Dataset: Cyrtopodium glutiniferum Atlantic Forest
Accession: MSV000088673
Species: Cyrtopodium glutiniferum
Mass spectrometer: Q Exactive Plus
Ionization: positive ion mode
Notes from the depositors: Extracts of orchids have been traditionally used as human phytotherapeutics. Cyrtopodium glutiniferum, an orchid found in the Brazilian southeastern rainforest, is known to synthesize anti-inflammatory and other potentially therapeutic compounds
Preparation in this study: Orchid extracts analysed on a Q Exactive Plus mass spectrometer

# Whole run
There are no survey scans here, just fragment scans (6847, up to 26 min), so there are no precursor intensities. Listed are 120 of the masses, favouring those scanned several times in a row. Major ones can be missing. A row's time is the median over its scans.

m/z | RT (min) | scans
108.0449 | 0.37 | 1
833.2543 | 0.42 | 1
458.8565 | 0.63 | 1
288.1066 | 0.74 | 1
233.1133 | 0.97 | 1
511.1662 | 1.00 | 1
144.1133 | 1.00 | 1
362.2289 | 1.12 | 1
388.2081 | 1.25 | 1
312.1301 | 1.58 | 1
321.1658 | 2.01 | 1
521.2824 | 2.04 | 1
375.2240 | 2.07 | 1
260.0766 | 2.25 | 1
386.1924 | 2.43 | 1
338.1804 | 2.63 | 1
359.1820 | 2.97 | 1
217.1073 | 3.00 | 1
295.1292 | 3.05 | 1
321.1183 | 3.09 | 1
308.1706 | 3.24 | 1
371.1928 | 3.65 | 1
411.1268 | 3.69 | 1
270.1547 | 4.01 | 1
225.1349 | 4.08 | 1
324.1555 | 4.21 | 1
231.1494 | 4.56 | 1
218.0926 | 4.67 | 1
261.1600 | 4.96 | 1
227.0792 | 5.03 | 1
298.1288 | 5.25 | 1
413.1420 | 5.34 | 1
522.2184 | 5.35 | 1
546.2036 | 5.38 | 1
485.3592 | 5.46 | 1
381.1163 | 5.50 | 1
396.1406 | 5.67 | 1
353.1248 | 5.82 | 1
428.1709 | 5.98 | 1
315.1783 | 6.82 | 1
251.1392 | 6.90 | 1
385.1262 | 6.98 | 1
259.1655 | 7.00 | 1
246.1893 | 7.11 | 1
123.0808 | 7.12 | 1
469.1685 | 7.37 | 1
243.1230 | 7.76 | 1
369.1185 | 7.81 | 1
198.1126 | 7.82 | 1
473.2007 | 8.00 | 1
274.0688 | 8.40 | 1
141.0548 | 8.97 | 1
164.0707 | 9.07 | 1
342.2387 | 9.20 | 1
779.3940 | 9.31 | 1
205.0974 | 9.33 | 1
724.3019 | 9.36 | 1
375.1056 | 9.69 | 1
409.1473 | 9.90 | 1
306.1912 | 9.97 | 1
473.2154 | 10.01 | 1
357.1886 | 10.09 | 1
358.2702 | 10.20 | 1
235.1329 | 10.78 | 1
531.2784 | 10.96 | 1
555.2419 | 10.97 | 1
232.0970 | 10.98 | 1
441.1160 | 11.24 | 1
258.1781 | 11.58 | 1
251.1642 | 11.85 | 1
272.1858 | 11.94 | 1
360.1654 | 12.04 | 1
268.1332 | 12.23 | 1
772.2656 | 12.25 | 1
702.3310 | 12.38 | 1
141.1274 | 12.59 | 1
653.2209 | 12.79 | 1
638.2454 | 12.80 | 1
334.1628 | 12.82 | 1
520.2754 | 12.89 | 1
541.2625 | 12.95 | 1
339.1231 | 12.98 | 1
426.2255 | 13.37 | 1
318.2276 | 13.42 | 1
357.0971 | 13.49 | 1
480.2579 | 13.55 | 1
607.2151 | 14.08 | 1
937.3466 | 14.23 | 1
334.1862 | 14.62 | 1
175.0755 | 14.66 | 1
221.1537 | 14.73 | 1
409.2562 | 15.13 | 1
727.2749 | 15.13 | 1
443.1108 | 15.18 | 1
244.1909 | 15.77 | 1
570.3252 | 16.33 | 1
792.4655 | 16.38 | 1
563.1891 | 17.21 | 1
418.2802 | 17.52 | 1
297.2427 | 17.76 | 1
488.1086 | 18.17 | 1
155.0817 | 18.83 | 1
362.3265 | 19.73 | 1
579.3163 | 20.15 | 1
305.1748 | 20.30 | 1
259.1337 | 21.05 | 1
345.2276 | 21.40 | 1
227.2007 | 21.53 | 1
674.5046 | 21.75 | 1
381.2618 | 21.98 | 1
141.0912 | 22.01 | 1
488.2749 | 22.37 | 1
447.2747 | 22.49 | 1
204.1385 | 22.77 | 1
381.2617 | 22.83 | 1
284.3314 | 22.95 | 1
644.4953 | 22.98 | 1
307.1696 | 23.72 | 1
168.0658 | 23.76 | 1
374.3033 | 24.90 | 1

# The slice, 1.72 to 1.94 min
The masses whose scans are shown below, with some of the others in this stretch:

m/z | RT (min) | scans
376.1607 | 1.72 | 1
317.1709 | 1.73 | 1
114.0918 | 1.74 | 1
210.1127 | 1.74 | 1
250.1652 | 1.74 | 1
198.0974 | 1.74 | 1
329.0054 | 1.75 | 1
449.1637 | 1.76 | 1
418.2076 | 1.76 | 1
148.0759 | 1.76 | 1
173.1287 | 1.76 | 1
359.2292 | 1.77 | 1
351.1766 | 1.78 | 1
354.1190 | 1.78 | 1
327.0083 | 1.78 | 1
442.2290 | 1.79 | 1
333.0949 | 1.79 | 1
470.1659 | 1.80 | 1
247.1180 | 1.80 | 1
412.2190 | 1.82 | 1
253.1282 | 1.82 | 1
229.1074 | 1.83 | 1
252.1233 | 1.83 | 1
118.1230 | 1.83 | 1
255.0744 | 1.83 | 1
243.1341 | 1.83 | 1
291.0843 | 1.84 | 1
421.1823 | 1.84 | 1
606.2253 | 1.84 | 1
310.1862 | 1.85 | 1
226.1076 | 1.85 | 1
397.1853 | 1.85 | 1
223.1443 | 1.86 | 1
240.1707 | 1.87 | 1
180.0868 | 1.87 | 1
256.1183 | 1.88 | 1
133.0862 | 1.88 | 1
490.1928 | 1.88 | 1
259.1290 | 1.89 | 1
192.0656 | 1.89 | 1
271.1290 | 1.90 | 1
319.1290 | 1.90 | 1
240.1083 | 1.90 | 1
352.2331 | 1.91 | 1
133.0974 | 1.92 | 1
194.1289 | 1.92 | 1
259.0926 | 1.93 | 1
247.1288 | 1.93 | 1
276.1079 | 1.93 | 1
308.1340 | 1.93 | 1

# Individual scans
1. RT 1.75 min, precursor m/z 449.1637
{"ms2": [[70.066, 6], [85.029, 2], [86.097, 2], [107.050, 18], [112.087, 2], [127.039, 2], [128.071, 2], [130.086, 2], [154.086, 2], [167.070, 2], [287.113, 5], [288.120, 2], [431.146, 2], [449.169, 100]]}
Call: Mass differences fit C6H10O5 to 287.113. Low-mass fragments fit 130.086 C6H12NO2+, 128.071 C6H10NO2+, 112.087 C5H10N3+, 107.050 C7H7O+, 86.097 C5H12N+, 85.029 C4H5O2+, 70.066 C4H8N+. Possible markers: 70.066 (proline immonium).

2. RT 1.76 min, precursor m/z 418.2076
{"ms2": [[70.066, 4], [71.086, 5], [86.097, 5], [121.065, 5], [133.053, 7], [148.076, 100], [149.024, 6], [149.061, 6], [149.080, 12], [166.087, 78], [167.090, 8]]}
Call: Best ion formula, uncertain: C19H32NO9+.
Peak assignments:
166.087 C9H12NO2+
149.061 C9H9O2+
149.024 C8H5O3+
148.076 C9H10NO+
121.065 C8H9O+
86.097 C5H12N+
71.086 C5H11+

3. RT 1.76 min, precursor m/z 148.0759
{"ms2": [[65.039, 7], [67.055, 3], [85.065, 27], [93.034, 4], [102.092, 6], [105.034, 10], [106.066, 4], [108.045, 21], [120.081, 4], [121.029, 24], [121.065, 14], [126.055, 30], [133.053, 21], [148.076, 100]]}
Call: Ion formula C9H10NO+; adduct and structure open.
Peak assignments:
148.076 precursor
133.053 C8H7NO+•
121.065 C8H9O+ (loss of HCN)
120.081 C8H10N+ (loss of CO)
108.045 C6H6NO+ (loss of C3H4)
106.066 C7H8N+ (loss of C2H2O)
105.034 C7H5O+ (loss of C2H5N)
93.034 C6H5O+ (loss of C3H5N)
67.055 C5H7+ (loss of C4H3NO)
65.039 C5H5+ (loss of C4H5NO)

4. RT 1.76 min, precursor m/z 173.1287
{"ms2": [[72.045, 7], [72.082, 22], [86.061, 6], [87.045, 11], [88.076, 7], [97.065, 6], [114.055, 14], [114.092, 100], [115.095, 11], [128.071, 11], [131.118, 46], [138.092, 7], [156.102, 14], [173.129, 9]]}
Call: Ion formula C8H17N2O2+; adduct and structure open.
Peak assignments:
173.129 precursor
156.102 C8H14NO2+ (loss of NH3)
138.092 C8H12NO+ (loss of H2O + NH3)
131.118 C6H15N2O+ (loss of C2H2O)
128.071 C6H10NO2+ (loss of C2H7N)
114.092 C6H12NO+ (loss of C2H5NO)
114.055 C5H8NO2+ (loss of C3H9N)
97.065 C6H9O+ (loss of C2H8N2O)
88.076 C4H10NO+ (loss of C4H7NO)
87.045 C4H7O2+ (loss of C4H10N2)
86.061 C4H8NO+ (loss of C4H9NO)
72.082 C4H10N+
72.045 C3H6NO+

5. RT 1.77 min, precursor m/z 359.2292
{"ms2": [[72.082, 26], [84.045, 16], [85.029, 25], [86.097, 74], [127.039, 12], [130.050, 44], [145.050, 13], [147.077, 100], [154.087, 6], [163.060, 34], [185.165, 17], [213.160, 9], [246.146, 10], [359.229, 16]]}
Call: C16H31N4O5+; most likely C16H30N4O5 as [M+H]+. No structure assigned.
Ranked candidates for C16H30N4O5 [M+H]+:
Val-Leu-Gln, CC(C)CC(NC(=O)C(N)C(C)C)C(=O)NC(CCC(N)=O)C(=O)O, p=0.08
Val-Ile-Gln, CCC(C)C(NC(=O)C(N)C(C)C)C(=O)NC(CCC(N)=O)C(=O)O, p=0.05
Leu-Val-Gln, CC(C)CC(N)C(=O)NC(C(=O)NC(CCC(N)=O)C(=O)O)C(C)C, p=0.03
none of these, p=0.84
Peak assignments:
359.229 precursor
246.146 C10H20N3O4+
213.160 C11H21N2O2+
185.165 C10H21N2O+
163.060 C6H11O5+
154.087 C8H12NO2+
147.077 C5H11N2O3+
145.050 C6H9O4+
130.050 C5H8NO3+
127.039 C6H7O3+
86.097 C5H12N+
85.029 C4H5O2+
84.045 C4H6NO+
72.082 C4H10N+

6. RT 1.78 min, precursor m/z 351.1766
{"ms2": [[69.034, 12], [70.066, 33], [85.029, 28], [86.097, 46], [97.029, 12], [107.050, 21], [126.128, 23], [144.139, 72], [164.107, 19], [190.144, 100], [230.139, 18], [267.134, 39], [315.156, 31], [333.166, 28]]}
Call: C14H27N2O8+; most likely C14H26N2O8 as [M+H]+. No structure assigned. Class: Carboxylic acids and derivatives.
Peak assignments:
333.166 C14H25N2O7+ (loss of H2O)
315.156 C14H23N2O6+ (loss of 2 H2O)
267.134 C13H19N2O4+
230.139 C11H20NO4+
190.144 C9H20NO3+
164.107 C10H14NO+
144.139 C8H18NO+
126.128 C8H16N+
107.050 C7H7O+
97.029 C5H5O2+
86.097 C5H12N+
85.029 C4H5O2+
70.066 C4H8N+
69.034 C4H5O+

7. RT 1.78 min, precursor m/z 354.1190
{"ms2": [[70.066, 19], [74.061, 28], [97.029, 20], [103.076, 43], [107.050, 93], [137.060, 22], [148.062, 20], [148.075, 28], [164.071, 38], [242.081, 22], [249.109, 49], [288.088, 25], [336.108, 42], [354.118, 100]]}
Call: Best ion formula, uncertain: C16H20NO8+.
Peak assignments:
354.118 precursor
336.108 C16H18NO7+ (loss of H2O)
288.088 C15H14NO5+
242.081 C14H12NO3+
164.071 C9H10NO2+
148.062 C5H10NO4+
137.060 C8H9O2+
107.050 C7H7O+
103.076 C5H11O2+
97.029 C5H5O2+
74.061 C3H8NO+
70.066 C4H8N+

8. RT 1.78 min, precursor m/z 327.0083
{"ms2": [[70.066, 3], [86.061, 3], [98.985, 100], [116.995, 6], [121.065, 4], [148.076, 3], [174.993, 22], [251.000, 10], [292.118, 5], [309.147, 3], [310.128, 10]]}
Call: Best ion formula, uncertain: C9H19Cl3O4P+.

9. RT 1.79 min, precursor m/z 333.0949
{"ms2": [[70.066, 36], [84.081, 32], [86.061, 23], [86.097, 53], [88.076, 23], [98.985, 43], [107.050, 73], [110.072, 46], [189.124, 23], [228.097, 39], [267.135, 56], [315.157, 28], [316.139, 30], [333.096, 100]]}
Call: Low-mass fragments fit 110.072 C5H8N3+, 107.050 C7H7O+, 88.076 C4H10NO+, 86.097 C5H12N+, 86.061 C4H8NO+, 84.081 C5H10N+, 70.066 C4H8N+. Possible markers: 110.072 (histidine immonium), 86.097 (leucine or isoleucine immonium), 84.081 (lysine or pipecolate immonium).

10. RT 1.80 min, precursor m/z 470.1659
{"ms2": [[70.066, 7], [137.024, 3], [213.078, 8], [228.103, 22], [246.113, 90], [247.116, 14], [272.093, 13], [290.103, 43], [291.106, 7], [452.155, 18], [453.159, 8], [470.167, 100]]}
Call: C21H28NO11+; most likely C21H27NO11 as [M+H]+. No structure assigned.
Peak assignments:
470.167 precursor
290.103 C15H16NO5+
272.093 C15H14NO4+
246.113 C14H16NO3+
228.103 C14H14NO2+
70.066 C4H8N+

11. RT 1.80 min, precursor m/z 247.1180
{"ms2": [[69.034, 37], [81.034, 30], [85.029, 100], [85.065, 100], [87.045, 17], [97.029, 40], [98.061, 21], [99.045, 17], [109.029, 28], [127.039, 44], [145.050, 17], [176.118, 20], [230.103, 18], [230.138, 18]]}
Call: Mass differences fit C6H10O5 to 85.065. Low-mass fragments fit 145.050 C6H9O4+, 127.039 C6H7O3+, 99.045 C5H7O2+, 98.061 C5H8NO+, 97.029 C5H5O2+, 87.045 C4H7O2+, 85.065 C5H9O+, 85.029 C4H5O2+, 81.034 C5H5O+.

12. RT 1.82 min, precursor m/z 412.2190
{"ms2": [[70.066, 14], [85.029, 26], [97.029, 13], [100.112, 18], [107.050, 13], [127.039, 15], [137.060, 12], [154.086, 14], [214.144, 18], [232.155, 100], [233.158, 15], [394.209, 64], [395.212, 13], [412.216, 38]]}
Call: C17H34NO10+; most likely C17H33NO10 as [M+H]+. No structure assigned.
Peak assignments:
412.216 precursor
394.209 C17H32NO9+ (loss of H2O)
232.155 C11H22NO4+
154.086 C8H12NO2+
137.060 C8H9O2+
127.039 C6H7O3+
107.050 C7H7O+
100.112 C6H14N+
97.029 C5H5O2+
85.029 C4H5O2+
70.066 C4H8N+

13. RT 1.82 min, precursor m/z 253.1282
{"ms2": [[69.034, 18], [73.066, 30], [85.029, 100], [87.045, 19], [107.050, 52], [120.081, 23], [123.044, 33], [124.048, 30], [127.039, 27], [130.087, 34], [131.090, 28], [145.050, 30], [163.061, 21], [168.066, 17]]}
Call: Mass differences fit C6H12O6 to 73.066. Low-mass fragments fit 168.066 C8H10NO3+, 163.061 C6H11O5+, 130.087 C6H12NO2+, 120.081 C8H10N+, 87.045 C4H7O2+, 85.029 C4H5O2+, 73.066 C4H9O+. Possible markers: 163.061 (hexose oxonium), 120.081 (phenylalanine immonium).

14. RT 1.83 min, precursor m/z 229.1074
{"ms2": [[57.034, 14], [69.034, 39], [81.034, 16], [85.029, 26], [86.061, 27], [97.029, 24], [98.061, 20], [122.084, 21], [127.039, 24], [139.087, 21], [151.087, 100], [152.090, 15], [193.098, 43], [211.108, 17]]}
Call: Best ion formula, uncertain: C11H17O5+. This ion alone may not settle the call. Some main peaks are unassigned, so the spectrum may be mixed.

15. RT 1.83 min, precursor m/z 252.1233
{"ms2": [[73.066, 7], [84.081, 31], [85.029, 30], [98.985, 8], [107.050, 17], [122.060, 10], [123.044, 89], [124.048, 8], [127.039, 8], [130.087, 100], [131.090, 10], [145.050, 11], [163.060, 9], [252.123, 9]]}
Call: C13H18NO4+; most likely C13H17NO4 as [M+H]+. No structure assigned.
Peak assignments:
252.123 precursor
145.050 C6H9O4+
130.087 C6H12NO2+
127.039 C6H7O3+
123.044 C7H7O2+
122.060 C7H8NO+
107.050 C7H7O+
85.029 C4H5O2+
84.081 C5H10N+
73.066 C4H9O+

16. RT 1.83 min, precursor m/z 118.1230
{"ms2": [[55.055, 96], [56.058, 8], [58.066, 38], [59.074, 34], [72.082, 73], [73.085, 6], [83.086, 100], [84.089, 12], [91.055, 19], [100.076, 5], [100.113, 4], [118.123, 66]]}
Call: C6H16NO+; most likely C6H15NO as [M+H]+. No structure assigned.
Ranked candidates for C6H15NO [M+H]+:
6-Amino-1-hexanol, NCCCCCCO, p=0.10
none of these, p=0.90
Peak assignments:
118.123 precursor
83.086 C6H11+ (loss of H2O + NH3)
72.082 C4H10N+ (loss of C2H6O)
58.066 C3H8N+ (loss of C3H8O)
55.055 C4H7+

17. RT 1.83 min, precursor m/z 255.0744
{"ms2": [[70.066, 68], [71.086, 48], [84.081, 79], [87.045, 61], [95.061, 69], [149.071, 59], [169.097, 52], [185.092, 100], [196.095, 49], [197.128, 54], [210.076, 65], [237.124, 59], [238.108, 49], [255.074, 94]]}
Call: Best ion formula, uncertain: C12H12N2NaO3+. This ion alone may not settle the call.
Peak assignments:
255.074 precursor
210.076 C11H11N2NaO+•
95.061 C5H7N2+
87.045 C4H7O2+
70.066 C4H8N+

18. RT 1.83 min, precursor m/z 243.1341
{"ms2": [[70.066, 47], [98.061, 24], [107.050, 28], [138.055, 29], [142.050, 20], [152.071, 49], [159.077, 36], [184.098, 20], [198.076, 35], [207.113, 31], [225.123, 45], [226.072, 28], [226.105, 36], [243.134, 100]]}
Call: Ion formula C11H19N2O4+; adduct and structure open.
Peak assignments:
243.134 precursor
207.113 C11H15N2O2+ (loss of 2 H2O)
198.076 C9H12NO4+ (loss of C2H7N)
184.098 C9H14NO3+ (loss of C2H5NO)
159.077 C6H11N2O3+ (loss of C5H8O)
152.071 C8H10NO2+ (loss of C3H9NO2)
142.050 C6H8NO3+
138.055 C7H8NO2+
107.050 C7H7O+
98.061 C5H8NO+
70.066 C4H8N+

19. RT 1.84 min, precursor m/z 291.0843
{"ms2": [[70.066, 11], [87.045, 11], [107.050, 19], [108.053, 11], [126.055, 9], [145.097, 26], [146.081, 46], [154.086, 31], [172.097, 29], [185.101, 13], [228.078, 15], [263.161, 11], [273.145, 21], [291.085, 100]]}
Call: Low-mass fragments fit 172.097 C8H14NO3+, 154.086 C8H12NO2+, 146.081 C6H12NO3+, 126.055 C6H8NO2+, 107.050 C7H7O+, 87.045 C4H7O2+.

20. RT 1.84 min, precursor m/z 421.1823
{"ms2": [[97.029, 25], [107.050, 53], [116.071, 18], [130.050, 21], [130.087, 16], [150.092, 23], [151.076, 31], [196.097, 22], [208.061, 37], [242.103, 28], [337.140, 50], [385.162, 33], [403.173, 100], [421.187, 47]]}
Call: Mass differences fit H2O to 403.173, 2 H2O to 385.162. Formula candidates: C17H29N2O10+, score 0.88. The first would be C17H28N2O10 as [M+H]+. If C17H29N2O10+: fragments: 403.173 C17H27N2O9+, 385.162 C17H25N2O8+, 337.140 C16H21N2O6+, 242.103 C11H16NO5+, 208.061 C10H10NO4+, 196.097 C10H14NO3+, 151.076 C9H11O2+, 150.092 C9H12NO+, 130.087 C6H12NO2+, 130.050 C5H8NO3+, 116.071 C5H10NO2+, 107.050 C7H7O+, 97.029 C5H5O2+.

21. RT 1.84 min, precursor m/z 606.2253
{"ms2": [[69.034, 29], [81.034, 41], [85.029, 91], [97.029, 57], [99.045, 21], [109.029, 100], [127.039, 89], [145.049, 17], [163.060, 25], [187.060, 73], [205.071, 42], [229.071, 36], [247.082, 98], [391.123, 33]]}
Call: C22H40NO18+; most likely C22H36O18 as [M+NH4]+. No structure assigned.
Peak assignments:
247.082 C10H15O7+
229.071 C10H13O6+
205.071 C8H13O6+
187.060 C8H11O5+
163.060 C6H11O5+
145.049 C6H9O4+
127.039 C6H7O3+
109.029 C6H5O2+
99.045 C5H7O2+
97.029 C5H5O2+
85.029 C4H5O2+
81.034 C5H5O+
69.034 C4H5O+

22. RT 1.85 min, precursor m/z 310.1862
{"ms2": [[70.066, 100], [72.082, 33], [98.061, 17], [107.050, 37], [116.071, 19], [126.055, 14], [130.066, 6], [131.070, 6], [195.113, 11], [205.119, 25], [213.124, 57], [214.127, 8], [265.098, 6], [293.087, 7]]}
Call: Low-mass fragments fit 131.070 C6H11O3+, 116.071 C5H10NO2+, 107.050 C7H7O+, 98.061 C5H8NO+, 72.082 C4H10N+, 70.066 C4H8N+. Possible markers: 70.066 (proline immonium).

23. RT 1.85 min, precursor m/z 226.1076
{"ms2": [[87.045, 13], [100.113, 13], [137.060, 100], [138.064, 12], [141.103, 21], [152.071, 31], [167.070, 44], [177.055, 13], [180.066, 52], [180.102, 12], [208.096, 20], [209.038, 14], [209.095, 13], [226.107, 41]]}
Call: C11H16NO4+; most likely C11H15NO4 as [M+H]+. No structure assigned.
Peak assignments:
226.107 precursor
180.102 C10H14NO2+ (loss of CH2O2)
180.066 C9H10NO3+ (loss of C2H6O)
177.055 C10H9O3+
167.070 C9H11O3+ (loss of C2H5NO)
152.071 C8H10NO2+ (loss of C3H6O2)
137.060 C8H9O2+ (loss of C3H7NO2)
87.045 C4H7O2+

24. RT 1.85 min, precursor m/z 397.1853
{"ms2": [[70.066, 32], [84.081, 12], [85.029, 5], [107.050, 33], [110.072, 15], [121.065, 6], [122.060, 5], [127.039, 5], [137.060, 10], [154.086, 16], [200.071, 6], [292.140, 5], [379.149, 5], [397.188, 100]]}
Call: Low-mass fragments fit 127.039 C6H7O3+, 122.060 C7H8NO+, 110.072 C5H8N3+, 107.050 C7H7O+, 85.029 C4H5O2+, 84.081 C5H10N+, 70.066 C4H8N+. Possible markers: 110.072 (histidine immonium), 84.081 (lysine or pipecolate immonium), 70.066 (proline immonium).

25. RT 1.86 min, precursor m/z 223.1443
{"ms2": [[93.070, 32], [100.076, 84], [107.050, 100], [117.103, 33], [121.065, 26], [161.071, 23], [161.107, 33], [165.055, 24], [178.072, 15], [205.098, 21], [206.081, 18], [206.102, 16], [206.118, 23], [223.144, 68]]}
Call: Ion formula C12H19N2O2+; adduct and structure open.
Peak assignments:
223.144 precursor
206.118 C12H16NO2+ (loss of NH3)
161.107 C10H13N2+ (loss of C2H6O2)
161.071 C9H9N2O+
121.065 C8H9O+
117.103 C5H13N2O+
107.050 C7H7O+
100.076 C5H10NO+
93.070 C7H9+

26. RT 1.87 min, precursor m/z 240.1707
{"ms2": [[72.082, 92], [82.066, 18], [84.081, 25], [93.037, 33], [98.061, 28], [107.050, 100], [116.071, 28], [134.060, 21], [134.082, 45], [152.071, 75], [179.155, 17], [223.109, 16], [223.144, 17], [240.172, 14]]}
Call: C12H22N3O2+; most likely C12H21N3O2 as [M+H]+. No structure assigned.
Ranked candidates for C12H21N3O2 [M+H]+:
NCCCCNCCCNC(=O)c1ccco1 (in silico), p=0.20
none of these, p=0.80
Peak assignments:
240.172 precursor
179.155 C11H19N2+ (loss of CH3NO2)
152.071 C8H10NO2+ (loss of C4H12N2)
116.071 C5H10NO2+
107.050 C7H7O+
98.061 C5H8NO+
84.081 C5H10N+
82.066 C5H8N+
72.082 C4H10N+

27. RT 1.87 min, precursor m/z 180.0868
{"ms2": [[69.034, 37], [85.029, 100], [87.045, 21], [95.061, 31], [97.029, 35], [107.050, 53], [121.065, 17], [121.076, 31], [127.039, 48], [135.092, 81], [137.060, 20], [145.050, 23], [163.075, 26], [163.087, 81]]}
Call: Best ion formula, uncertain: C6H14NO5+.

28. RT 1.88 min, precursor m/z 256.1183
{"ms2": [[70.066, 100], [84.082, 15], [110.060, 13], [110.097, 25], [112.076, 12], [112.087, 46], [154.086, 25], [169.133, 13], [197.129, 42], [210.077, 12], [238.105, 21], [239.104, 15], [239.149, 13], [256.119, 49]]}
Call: Best ion formula, uncertain: C12H18NO5+.
Peak assignments:
256.119 precursor
210.077 C10H12NO4+ (loss of C2H6O)
154.086 C8H12NO2+
112.076 C6H10NO+
110.097 C7H12N+
110.060 C6H8NO+
84.082 C5H10N+
70.066 C4H8N+

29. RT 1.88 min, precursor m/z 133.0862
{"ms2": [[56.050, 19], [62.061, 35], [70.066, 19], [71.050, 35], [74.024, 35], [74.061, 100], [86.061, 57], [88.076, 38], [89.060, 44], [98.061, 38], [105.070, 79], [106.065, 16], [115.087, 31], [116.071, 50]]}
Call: Low-mass fragments fit 89.060 C4H9O2+, 88.076 C4H10NO+, 86.061 C4H8NO+, 74.061 C3H8NO+, 74.024 C2H4NO2+, 71.050 C4H7O+, 70.066 C4H8N+. Possible markers: 89.060 (polyethylene glycol unit), 70.066 (proline immonium).

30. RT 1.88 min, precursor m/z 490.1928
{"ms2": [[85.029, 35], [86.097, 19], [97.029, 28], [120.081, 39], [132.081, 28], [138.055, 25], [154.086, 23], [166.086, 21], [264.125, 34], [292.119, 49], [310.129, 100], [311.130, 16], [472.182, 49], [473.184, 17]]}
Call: C21H32NO12+; most likely C21H31NO12 as [M+H]+. No structure assigned.
Ranked candidates for C21H31NO12 [M+H]+:
O=C(O)C(Cc1ccccc1)NCC1(O)OCC(O)C(OC2OC(CO)C(O)C(O)C2O)C1O, p=0.19
O=C(O)C(Cc1ccccc1)NCC1(O)OC(CO)C(OC2OC(CO)C(O)C(O)C2O)C1O (in silico), p=0.05
none of these, p=0.76
Peak assignments:
310.129 C15H20NO6+
292.119 C15H18NO5+
264.125 C14H18NO4+
166.086 C9H12NO2+
154.086 C8H12NO2+
138.055 C7H8NO2+
132.081 C9H10N+
120.081 C8H10N+
97.029 C5H5O2+
86.097 C5H12N+
85.029 C4H5O2+

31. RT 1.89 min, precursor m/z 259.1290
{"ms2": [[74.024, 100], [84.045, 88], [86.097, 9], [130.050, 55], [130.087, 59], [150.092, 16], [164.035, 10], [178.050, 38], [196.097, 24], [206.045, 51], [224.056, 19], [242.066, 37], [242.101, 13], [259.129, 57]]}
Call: C11H19N2O5+; most likely C11H18N2O5 as [M+H]+. No structure assigned. Class: Carboxylic acids and derivatives.
Peak assignments:
259.129 precursor
196.097 C10H14NO3+ (loss of CH5NO2)
178.050 C9H8NO3+
164.035 C8H6NO3+
150.092 C9H12NO+
130.087 C6H12NO2+
130.050 C5H8NO3+
86.097 C5H12N+
84.045 C4H6NO+
74.024 C2H4NO2+

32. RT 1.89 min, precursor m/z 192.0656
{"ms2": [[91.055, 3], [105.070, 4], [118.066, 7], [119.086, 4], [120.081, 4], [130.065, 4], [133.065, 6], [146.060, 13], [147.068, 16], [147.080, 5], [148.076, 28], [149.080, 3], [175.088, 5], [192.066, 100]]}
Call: Ion formula C10H10NO3+; adduct and structure open.
Peak assignments:
192.066 precursor
148.076 C9H10NO+ (loss of CO2)
147.068 C9H9NO+•
146.060 C9H8NO+ (loss of CH2O2)
133.065 C9H9O+ (loss of CHNO2)
130.065 C9H8N+ (loss of CH2O3)
120.081 C8H10N+ (loss of C2O3)
118.066 C8H8N+ (loss of C2H2O3)
105.070 C8H9+ (loss of C2HNO3)
91.055 C7H7+

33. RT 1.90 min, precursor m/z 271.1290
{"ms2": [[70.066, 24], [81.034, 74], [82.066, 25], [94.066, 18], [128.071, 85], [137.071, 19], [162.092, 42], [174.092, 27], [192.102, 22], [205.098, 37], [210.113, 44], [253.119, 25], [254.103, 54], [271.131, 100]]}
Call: Ion formula C12H19N2O5+; adduct and structure open.
Peak assignments:
271.131 precursor
254.103 C12H16NO5+ (loss of NH3)
253.119 C12H17N2O4+ (loss of H2O)
210.113 C11H16NO3+ (loss of CH3NO2)
205.098 C11H13N2O2+
192.102 C11H14NO2+ (loss of CH5NO3)
174.092 C11H12NO+
162.092 C10H12NO+
137.071 C7H9N2O+
128.071 C6H10NO2+
94.066 C6H8N+
82.066 C5H8N+
81.034 C5H5O+
70.066 C4H8N+

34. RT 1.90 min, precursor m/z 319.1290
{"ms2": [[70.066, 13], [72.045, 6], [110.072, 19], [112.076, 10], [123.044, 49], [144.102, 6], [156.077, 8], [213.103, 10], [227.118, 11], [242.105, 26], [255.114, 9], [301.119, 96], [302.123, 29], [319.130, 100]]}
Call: C16H19N2O5+; most likely C16H18N2O5 as [M+H]+. No structure assigned.
Peak assignments:
319.130 precursor
301.119 C16H17N2O4+ (loss of H2O)
255.114 C15H15N2O2+ (loss of CH2O2 + H2O)
242.105 C14H14N2O2+•
213.103 C13H13N2O+
144.102 C7H14NO2+
123.044 C7H7O2+
112.076 C6H10NO+
72.045 C3H6NO+
70.066 C4H8N+

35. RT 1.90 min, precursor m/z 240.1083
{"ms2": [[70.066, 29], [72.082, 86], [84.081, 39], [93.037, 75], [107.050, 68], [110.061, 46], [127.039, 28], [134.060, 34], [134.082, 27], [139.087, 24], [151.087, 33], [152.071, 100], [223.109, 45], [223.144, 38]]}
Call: Low-mass fragments fit 139.087 C7H11N2O+, 134.082 C5H12NO3+, 72.082 C4H10N+, 70.066 C4H8N+. Possible markers: 70.066 (proline immonium).

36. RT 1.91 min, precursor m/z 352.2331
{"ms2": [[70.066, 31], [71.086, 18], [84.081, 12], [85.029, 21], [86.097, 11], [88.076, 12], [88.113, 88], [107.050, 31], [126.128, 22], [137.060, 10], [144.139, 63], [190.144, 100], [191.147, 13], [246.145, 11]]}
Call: C16H34NO7+; most likely C16H33NO7 as [M+H]+. No structure assigned.
Peak assignments:
190.144 C9H20NO3+
144.139 C8H18NO+
137.060 C8H9O2+
126.128 C8H16N+
107.050 C7H7O+
88.113 C5H14N+
88.076 C4H10NO+
86.097 C5H12N+
85.029 C4H5O2+
84.081 C5H10N+
71.086 C5H11+
70.066 C4H8N+

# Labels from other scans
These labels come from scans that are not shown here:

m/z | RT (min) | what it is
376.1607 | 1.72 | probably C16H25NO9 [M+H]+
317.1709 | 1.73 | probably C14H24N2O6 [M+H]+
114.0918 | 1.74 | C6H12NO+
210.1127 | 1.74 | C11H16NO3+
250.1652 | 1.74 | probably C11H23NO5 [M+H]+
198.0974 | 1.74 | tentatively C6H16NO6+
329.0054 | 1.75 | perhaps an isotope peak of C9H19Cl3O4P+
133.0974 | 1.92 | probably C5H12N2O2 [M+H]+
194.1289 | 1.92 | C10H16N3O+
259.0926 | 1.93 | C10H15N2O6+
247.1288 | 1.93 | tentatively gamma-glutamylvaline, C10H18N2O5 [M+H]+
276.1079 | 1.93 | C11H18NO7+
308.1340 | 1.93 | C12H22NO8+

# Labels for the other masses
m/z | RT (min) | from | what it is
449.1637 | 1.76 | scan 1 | no label
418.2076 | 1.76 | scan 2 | tentatively C19H32NO9+
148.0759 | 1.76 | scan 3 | C9H10NO+
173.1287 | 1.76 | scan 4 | C8H17N2O2+
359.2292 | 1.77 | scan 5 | probably C16H30N4O5 [M+H]+
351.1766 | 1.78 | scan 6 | probably C14H26N2O8 [M+H]+
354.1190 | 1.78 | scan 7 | tentatively C16H20NO8+
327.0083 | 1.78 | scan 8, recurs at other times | tentatively C9H19Cl3O4P+ (perhaps background, or a peak's tail)
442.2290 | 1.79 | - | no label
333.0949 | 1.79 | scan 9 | no label
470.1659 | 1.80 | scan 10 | probably C21H27NO11 [M+H]+
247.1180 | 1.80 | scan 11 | no label
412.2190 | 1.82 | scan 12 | probably C17H33NO10 [M+H]+
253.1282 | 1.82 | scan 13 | no label
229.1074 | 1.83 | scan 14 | tentatively C11H17O5+ (the spectrum may be mixed)
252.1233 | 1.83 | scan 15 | probably C13H17NO4 [M+H]+
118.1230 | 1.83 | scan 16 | probably C6H15NO [M+H]+
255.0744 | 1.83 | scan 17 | tentatively C12H12N2NaO3+
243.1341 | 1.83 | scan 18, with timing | probably [M+NH4]+ of the molecule that gives 226.1076 (C11H15NO4)
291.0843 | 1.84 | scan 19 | no label
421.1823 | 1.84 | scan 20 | no label
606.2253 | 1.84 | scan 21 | probably C22H36O18 [M+NH4]+
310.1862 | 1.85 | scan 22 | no label
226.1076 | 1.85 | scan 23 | probably C11H15NO4 [M+H]+
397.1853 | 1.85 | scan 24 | no label
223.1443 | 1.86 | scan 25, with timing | probably [M+H-NH3]+ of the molecule that gives 240.1707 (C12H21N3O2)
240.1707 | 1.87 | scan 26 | probably C12H21N3O2 [M+H]+
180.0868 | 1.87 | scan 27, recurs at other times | tentatively C6H14NO5+ (perhaps background, or a peak's tail)
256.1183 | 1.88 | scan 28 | tentatively C12H18NO5+
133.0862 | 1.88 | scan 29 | no label
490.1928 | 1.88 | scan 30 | probably C21H31NO12 [M+H]+
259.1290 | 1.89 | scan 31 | probably C11H18N2O5 [M+H]+
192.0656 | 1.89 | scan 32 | C10H10NO3+
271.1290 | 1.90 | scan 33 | C12H19N2O5+
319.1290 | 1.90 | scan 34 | probably C16H18N2O5 [M+H]+
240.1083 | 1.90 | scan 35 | no label
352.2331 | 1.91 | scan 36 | probably C16H33NO7 [M+H]+

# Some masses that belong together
- At 1.85 min, 2 masses probably come from one molecule, C11H15NO4: 226.1076 [M+H]+ and 243.1341 [M+NH4]+.
- At 1.87 min, 2 masses probably come from one molecule, C12H21N3O2: 240.1707 [M+H]+ and 223.1443 [M+H-NH3]+.